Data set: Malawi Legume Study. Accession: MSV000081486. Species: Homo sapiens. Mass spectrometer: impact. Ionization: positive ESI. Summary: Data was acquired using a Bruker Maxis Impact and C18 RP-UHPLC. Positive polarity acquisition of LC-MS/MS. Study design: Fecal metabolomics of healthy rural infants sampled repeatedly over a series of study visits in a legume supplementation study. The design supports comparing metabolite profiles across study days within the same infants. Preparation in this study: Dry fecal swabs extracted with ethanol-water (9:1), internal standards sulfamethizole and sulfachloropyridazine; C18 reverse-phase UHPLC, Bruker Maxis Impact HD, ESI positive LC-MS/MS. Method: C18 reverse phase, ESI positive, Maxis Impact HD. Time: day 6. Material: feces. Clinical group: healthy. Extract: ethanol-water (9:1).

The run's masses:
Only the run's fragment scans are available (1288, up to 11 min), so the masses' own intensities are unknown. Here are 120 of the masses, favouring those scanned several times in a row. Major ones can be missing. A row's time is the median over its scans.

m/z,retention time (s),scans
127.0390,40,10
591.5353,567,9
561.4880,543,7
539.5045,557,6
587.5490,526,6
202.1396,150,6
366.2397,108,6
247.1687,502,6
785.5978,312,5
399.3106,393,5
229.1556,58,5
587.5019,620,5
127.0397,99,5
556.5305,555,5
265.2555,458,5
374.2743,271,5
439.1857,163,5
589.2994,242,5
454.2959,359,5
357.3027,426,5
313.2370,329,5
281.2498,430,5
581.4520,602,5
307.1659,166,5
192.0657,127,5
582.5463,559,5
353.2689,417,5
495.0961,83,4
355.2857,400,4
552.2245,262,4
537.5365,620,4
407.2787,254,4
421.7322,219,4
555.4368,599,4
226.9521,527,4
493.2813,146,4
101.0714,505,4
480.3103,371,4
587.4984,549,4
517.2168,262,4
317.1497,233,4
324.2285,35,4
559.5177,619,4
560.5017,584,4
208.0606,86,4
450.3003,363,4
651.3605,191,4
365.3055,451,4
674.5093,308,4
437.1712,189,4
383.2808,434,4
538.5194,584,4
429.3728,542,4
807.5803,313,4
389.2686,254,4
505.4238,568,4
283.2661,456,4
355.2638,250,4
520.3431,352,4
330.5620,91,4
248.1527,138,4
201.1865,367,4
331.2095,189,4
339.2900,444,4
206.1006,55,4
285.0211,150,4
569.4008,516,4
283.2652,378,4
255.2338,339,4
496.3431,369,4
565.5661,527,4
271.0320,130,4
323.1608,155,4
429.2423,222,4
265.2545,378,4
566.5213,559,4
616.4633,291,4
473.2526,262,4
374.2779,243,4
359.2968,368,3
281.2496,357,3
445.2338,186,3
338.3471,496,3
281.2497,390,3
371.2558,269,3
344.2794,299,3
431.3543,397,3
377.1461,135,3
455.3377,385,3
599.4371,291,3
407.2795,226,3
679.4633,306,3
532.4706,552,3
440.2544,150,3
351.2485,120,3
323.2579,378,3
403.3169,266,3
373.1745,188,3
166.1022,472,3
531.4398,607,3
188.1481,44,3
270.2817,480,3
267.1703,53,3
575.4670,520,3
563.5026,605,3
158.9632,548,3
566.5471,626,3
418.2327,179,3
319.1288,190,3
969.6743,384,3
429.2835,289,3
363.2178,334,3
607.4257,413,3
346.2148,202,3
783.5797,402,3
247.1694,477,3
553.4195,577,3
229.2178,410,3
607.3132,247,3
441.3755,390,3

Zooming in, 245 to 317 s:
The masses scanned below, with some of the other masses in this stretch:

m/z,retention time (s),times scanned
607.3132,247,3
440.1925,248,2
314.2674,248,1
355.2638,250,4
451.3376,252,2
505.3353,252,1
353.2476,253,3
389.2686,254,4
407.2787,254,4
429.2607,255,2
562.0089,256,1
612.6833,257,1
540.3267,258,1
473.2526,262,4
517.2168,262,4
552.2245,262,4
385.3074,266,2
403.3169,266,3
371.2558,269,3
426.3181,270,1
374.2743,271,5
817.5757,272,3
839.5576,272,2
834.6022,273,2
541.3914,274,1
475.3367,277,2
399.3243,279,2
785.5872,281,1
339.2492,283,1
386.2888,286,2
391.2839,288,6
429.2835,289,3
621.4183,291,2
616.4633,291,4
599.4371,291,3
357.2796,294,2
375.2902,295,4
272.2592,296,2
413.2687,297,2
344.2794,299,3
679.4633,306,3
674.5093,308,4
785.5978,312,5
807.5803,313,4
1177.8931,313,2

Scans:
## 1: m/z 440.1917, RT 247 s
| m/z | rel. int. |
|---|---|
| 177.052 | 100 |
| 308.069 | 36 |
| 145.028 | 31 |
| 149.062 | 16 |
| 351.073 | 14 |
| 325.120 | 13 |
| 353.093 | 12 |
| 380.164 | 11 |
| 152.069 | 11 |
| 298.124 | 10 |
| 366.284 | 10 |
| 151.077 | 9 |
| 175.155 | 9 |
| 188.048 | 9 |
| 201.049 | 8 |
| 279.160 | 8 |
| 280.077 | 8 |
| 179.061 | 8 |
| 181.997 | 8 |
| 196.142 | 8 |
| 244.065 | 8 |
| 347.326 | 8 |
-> Tentative composition C21H30NO9+. Much of the strong signal is not assigned to this ion.

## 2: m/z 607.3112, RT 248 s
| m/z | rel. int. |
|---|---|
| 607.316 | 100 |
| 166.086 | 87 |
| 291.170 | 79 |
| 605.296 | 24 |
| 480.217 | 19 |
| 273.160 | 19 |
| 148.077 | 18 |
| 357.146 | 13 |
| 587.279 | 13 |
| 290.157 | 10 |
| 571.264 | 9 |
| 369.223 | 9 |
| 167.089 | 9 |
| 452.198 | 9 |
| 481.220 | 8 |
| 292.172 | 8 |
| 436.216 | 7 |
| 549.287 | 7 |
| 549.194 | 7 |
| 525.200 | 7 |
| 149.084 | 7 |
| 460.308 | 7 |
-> Tentative composition C33H43N4O7+. (p = 0.76).
Annotated peaks:
- 148.077 = C9H10NO+
- 166.086 = C9H12NO2+
- 290.157 = C20H20NO+
- 436.216 = C26H30NO5+
- 607.316 = C33H43N4O7+ precursor

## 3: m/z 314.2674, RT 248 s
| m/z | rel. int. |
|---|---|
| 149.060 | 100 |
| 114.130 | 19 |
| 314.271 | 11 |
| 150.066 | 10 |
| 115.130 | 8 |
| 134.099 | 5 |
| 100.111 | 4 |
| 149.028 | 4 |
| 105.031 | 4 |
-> Tentative composition C18H36NO3+. This scan alone may not settle the call.

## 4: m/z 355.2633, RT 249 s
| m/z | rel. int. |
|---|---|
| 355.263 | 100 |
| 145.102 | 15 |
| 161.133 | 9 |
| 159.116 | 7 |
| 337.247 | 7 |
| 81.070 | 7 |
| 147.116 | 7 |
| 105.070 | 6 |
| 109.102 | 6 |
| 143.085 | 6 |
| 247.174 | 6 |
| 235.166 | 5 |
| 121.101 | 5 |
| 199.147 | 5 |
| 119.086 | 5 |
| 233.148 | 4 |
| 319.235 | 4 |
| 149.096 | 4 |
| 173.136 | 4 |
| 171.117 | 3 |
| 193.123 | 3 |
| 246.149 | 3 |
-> Composition C24H35O2+; not identified further. (p = 0.94). Class: Steroids and steroid derivatives.
Annotated peaks:
- 81.070 = C6H9+
- 105.070 = C8H9+
- 109.102 = C8H13+
- 119.086 = C9H11+
- 121.101 = C9H13+
- 143.085 = C11H11+
- 145.102 = C11H13+
- 147.116 = C11H15+
- 149.096 = C10H13O+
- 161.133 = C12H17+
- 171.117 = C13H15+
- 193.123 = C12H17O2+
- 199.147 = C15H19+
- 355.263 = C24H35O2+ precursor

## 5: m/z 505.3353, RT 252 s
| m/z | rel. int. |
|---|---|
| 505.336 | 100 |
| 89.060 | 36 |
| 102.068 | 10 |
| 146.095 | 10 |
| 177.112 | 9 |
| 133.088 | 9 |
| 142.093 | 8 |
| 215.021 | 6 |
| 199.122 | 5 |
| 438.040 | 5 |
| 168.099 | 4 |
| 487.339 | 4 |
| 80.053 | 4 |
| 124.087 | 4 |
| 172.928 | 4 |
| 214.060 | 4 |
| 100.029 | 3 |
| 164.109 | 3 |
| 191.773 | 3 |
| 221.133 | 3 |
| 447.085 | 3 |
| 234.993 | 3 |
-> Tentative composition C29H46NO6+. The selected precursor is its M+1 isotope peak. (p = 0.68)

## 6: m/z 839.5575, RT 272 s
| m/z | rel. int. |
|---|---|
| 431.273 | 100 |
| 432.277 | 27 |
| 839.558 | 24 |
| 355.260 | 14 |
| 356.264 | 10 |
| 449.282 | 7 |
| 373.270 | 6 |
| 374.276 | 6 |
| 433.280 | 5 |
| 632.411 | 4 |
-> Composition C48H80NaO10+; not identified further. (p = 1.00). Class: Steroids and steroid derivatives.
Annotated peaks:
- 355.260 = C22H36NaO2+
- 373.270 = C22H38NaO3+

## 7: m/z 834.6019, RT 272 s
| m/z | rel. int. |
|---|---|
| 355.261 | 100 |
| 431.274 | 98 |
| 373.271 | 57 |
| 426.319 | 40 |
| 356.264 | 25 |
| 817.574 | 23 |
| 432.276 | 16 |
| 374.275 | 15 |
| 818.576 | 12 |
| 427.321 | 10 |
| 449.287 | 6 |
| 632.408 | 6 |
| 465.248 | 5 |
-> Composition C48H84NO10+; not identified further. (p = 0.97).
Annotated peaks:
- 355.261 = C24H35O2+
- 431.274 = C33H35+
- 449.287 = C33H37O+
- 465.248 = C25H37O8+
- 818.576 = C47H80NO10+

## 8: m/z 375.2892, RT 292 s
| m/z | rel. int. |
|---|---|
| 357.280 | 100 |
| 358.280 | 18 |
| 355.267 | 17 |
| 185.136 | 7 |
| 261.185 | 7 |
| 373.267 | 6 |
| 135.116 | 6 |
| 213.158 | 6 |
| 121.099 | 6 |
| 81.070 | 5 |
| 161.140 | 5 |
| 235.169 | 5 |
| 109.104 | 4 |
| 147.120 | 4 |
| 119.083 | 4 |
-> Composition C24H39O3+; not identified further. (p = 1.00). Class: Steroids and steroid derivatives.
Annotated peaks:
- 81.070 = C6H9+
- 235.169 = C15H23O2+
- 261.185 = C17H25O2+
- 357.280 = C24H37O2+

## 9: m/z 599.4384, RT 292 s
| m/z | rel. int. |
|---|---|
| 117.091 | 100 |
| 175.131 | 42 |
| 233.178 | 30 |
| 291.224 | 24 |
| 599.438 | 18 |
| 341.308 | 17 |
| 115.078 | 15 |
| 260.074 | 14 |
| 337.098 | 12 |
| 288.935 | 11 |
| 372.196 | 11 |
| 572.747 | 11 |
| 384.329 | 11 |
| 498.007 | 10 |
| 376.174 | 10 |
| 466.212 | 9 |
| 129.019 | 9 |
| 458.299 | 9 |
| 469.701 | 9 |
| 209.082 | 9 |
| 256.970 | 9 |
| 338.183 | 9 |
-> Tentatively PPG (10), CC(O)COC(C)COC(C)COC(C)COC(C)COC(C)COC(C)COC(C)COC(C)COC(C)CO (C30H62O11, [M+H]+).

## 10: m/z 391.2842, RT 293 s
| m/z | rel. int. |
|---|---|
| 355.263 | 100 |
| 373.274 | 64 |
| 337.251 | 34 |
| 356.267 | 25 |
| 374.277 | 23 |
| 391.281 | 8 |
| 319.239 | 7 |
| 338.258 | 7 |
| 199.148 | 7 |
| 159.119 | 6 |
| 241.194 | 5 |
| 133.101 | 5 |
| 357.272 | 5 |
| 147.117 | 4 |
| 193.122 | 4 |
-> Likely cholic acid, CC(CCC(=O)O)C1CCC2C3C(O)CC4CC(O)CCC4(C)C3CC(O)C12C or a close isomer (C24H40O5, [M+H-H2O]+). (p = 0.75). Class: Steroids and steroid derivatives.
Chance of each structure:
- cholic acid, CC(CCC(=O)O)C1CCC2C3C(O)CC4CC(O)CCC4(C)C3CC(O)C12C as [M+H-H2O]+ 35%
- CC(CCC(=O)O)C1CCC2C3CCC4CC(O)CCC4(C)C34OC4CC12C as [M+H]+ 4%
- 3beta-Hydroxy-11-oxo-5beta-cholan-24-oic Acid, CC(CCC(=O)O)C1CCC2C3CCC4CC(O)CCC4(C)C3C(=O)CC12C as [M+H]+ 4%
- CC(CCC(=O)O)C1CCC2C3C(O)CC4CC(O)CCC4(C)C3C(O)CC12C as [M+H-H2O]+ 4%
- 3alpha,12alpha,15alpha-Trihydroxy-5beta-cholan-24-oic Acid, CC(CCC(=O)O)C1CC(O)C2C3CCC4CC(O)CCC4(C)C3CC(O)C12C as [M+H-H2O]+ 4%
- none of these 49%
Annotated peaks:
- 133.101 = C10H13+
- 147.117 = C11H15+
- 159.119 = C12H15+
- 193.122 = C12H17O2+
- 199.148 = C15H19+
- 241.194 = C18H25+
- 337.251 = C24H33O+
- 355.263 = C24H35O2+
- 373.274 = C24H37O3+

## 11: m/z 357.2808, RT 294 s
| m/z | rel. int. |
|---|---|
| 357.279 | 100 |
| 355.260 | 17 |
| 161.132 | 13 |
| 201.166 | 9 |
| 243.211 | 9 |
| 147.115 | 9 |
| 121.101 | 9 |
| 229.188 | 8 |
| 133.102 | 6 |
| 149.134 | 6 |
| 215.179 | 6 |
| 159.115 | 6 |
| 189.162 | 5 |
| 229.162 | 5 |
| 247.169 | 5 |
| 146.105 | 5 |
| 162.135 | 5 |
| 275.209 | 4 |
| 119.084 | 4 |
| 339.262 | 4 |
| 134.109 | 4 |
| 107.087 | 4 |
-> Tentative composition C24H37O2+.

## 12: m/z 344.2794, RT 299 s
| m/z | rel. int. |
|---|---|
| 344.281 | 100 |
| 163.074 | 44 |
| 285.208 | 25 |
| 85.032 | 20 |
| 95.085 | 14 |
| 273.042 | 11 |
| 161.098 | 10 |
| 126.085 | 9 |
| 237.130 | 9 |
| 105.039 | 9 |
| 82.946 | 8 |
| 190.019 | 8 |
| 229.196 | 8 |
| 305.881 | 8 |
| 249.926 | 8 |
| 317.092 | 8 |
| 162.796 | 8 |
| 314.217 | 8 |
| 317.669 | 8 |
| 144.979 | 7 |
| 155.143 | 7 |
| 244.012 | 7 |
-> Tentative composition C19H38NO4+.

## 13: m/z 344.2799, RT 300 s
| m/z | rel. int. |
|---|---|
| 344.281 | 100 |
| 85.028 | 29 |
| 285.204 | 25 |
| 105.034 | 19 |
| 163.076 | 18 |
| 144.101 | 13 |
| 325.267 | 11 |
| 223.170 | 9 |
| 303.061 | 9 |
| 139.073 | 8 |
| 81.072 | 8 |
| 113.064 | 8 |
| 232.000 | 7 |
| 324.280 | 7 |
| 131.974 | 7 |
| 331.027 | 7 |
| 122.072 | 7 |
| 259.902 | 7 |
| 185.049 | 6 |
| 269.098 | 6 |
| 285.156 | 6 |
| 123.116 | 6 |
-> Tentative composition C19H38NO4+.

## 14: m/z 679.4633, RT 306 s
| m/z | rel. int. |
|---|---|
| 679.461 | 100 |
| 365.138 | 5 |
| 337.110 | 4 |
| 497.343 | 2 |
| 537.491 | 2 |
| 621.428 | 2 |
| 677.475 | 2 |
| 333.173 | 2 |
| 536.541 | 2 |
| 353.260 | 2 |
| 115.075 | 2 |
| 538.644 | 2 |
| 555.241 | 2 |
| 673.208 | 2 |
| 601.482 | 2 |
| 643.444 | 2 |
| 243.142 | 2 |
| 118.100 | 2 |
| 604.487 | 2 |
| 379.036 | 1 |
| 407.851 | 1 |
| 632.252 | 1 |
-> Tentative composition C33H68NaO12+. This ion alone may not settle the call.

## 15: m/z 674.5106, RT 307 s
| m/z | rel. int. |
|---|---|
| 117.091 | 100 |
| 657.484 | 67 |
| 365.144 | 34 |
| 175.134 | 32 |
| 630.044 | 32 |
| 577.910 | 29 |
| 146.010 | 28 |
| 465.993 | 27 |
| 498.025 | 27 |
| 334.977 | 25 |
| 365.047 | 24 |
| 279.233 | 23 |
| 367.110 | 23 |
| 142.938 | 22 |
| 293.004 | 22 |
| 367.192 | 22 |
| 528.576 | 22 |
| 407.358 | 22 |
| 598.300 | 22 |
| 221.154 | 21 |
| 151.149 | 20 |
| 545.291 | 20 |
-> Tentative composition C33H72NO12+. This scan alone may not settle the call.

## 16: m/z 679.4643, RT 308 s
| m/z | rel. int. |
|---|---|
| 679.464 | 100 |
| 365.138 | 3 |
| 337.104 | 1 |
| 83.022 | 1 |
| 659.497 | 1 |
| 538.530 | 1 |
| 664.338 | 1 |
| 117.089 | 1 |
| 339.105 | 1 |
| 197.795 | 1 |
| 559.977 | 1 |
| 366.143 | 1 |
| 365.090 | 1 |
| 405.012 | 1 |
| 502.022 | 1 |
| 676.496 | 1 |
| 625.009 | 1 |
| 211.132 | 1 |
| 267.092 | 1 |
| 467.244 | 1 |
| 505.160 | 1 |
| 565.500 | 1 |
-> Tentative composition C33H68NaO12+. This ion alone may not settle the call.

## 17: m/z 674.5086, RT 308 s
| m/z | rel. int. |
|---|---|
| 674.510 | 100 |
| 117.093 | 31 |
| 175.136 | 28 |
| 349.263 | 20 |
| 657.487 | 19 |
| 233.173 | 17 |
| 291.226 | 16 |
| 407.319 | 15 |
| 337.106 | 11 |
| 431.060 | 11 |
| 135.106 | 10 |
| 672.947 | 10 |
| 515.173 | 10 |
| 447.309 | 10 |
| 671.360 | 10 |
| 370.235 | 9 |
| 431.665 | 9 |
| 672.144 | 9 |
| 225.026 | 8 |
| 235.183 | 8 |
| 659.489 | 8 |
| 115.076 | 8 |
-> Tentative composition C33H72NO12+. This scan alone may not settle the call.

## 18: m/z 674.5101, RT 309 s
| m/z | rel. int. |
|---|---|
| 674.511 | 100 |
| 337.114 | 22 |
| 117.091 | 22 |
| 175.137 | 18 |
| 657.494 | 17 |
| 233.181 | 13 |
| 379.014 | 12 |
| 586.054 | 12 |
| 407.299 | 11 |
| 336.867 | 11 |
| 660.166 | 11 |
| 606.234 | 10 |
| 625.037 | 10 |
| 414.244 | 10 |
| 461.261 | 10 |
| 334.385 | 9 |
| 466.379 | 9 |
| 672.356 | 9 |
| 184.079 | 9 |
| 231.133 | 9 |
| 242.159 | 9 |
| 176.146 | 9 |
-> Tentative composition C33H72NO12+. This scan alone may not settle the call.

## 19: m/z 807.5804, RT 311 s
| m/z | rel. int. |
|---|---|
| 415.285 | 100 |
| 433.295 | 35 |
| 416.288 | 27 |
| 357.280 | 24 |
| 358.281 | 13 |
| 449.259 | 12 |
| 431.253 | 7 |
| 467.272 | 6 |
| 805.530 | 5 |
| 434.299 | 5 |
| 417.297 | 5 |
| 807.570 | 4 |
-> Composition C48H80NaO8+; not identified further. This scan alone may not settle the call. (p = 0.93).
Annotated peaks:
- 417.297 = C24H42NaO4+
- 449.259 = C25H37O7+
- 467.272 = C25H39O8+
- 807.570 = C48H80NaO8+ precursor

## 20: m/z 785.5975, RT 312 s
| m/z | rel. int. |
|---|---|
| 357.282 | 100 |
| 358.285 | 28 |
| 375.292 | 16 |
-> Composition C48H81O8+; not identified further. (p = 1.00). Class: Steroids and steroid derivatives.
Annotated peaks:
- 357.282 = C24H37O2+
- 375.292 = C24H39O3+

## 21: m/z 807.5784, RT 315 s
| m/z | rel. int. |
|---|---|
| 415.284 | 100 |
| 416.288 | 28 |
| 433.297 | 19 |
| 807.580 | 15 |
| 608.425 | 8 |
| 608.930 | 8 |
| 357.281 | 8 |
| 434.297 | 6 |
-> Composition C48H80NaO8+; not identified further. (p = 1.00) Class: Steroids and steroid derivatives.

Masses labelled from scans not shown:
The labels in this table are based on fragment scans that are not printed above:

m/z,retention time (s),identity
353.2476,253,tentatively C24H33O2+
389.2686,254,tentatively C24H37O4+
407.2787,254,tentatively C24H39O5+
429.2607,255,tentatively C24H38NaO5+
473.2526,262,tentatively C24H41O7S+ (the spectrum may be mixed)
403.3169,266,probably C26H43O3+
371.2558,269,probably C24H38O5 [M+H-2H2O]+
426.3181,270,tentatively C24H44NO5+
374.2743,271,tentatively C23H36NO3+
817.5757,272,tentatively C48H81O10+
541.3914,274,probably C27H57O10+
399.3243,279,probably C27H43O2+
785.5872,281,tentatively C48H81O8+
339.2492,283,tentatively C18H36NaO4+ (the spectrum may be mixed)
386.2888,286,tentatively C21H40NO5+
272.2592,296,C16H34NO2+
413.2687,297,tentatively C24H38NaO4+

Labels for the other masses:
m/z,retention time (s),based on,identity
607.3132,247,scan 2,tentatively C33H43N4O7+
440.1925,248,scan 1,tentatively C21H30NO9+ (the spectrum may be mixed)
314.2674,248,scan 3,tentatively C18H36NO3+
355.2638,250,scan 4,C24H35O2+
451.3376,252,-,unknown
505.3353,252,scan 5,perhaps an isotope peak of C29H46NO6+
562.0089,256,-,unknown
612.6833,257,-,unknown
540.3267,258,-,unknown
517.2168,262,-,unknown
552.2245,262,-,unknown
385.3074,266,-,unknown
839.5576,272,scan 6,C48H80NaO10+
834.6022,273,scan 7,C48H84NO10+
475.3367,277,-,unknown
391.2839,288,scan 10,"likely cholic acid or an isomer, C24H40O5 [M+H-H2O]+"
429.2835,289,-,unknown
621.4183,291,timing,"probably [M+Na]+ of the molecule that gives 599.4371 (tentatively PPG (10)), usually a lab contaminant"
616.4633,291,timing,"probably [M+NH4]+ of the molecule that gives 599.4371 (tentatively PPG (10)), usually a lab contaminant"
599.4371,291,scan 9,"tentatively PPG (10), C30H62O11 [M+H]+, usually a lab contaminant"
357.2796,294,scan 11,tentatively C24H37O2+
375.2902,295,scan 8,C24H39O3+
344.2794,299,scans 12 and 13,tentatively C19H38NO4+
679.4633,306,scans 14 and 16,tentatively C33H68NaO12+
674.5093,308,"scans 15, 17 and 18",tentatively C33H72NO12+
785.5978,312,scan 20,C48H81O8+
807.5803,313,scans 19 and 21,probably C48H80NaO8+
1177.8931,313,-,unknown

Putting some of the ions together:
- At 291 s, 3 masses probably come from one molecule, tentatively PPG (10) (C30H62O11), usually a lab contaminant: 599.4371 [M+H]+, 621.4183 [M+Na]+ and 616.4633 [M+NH4]+.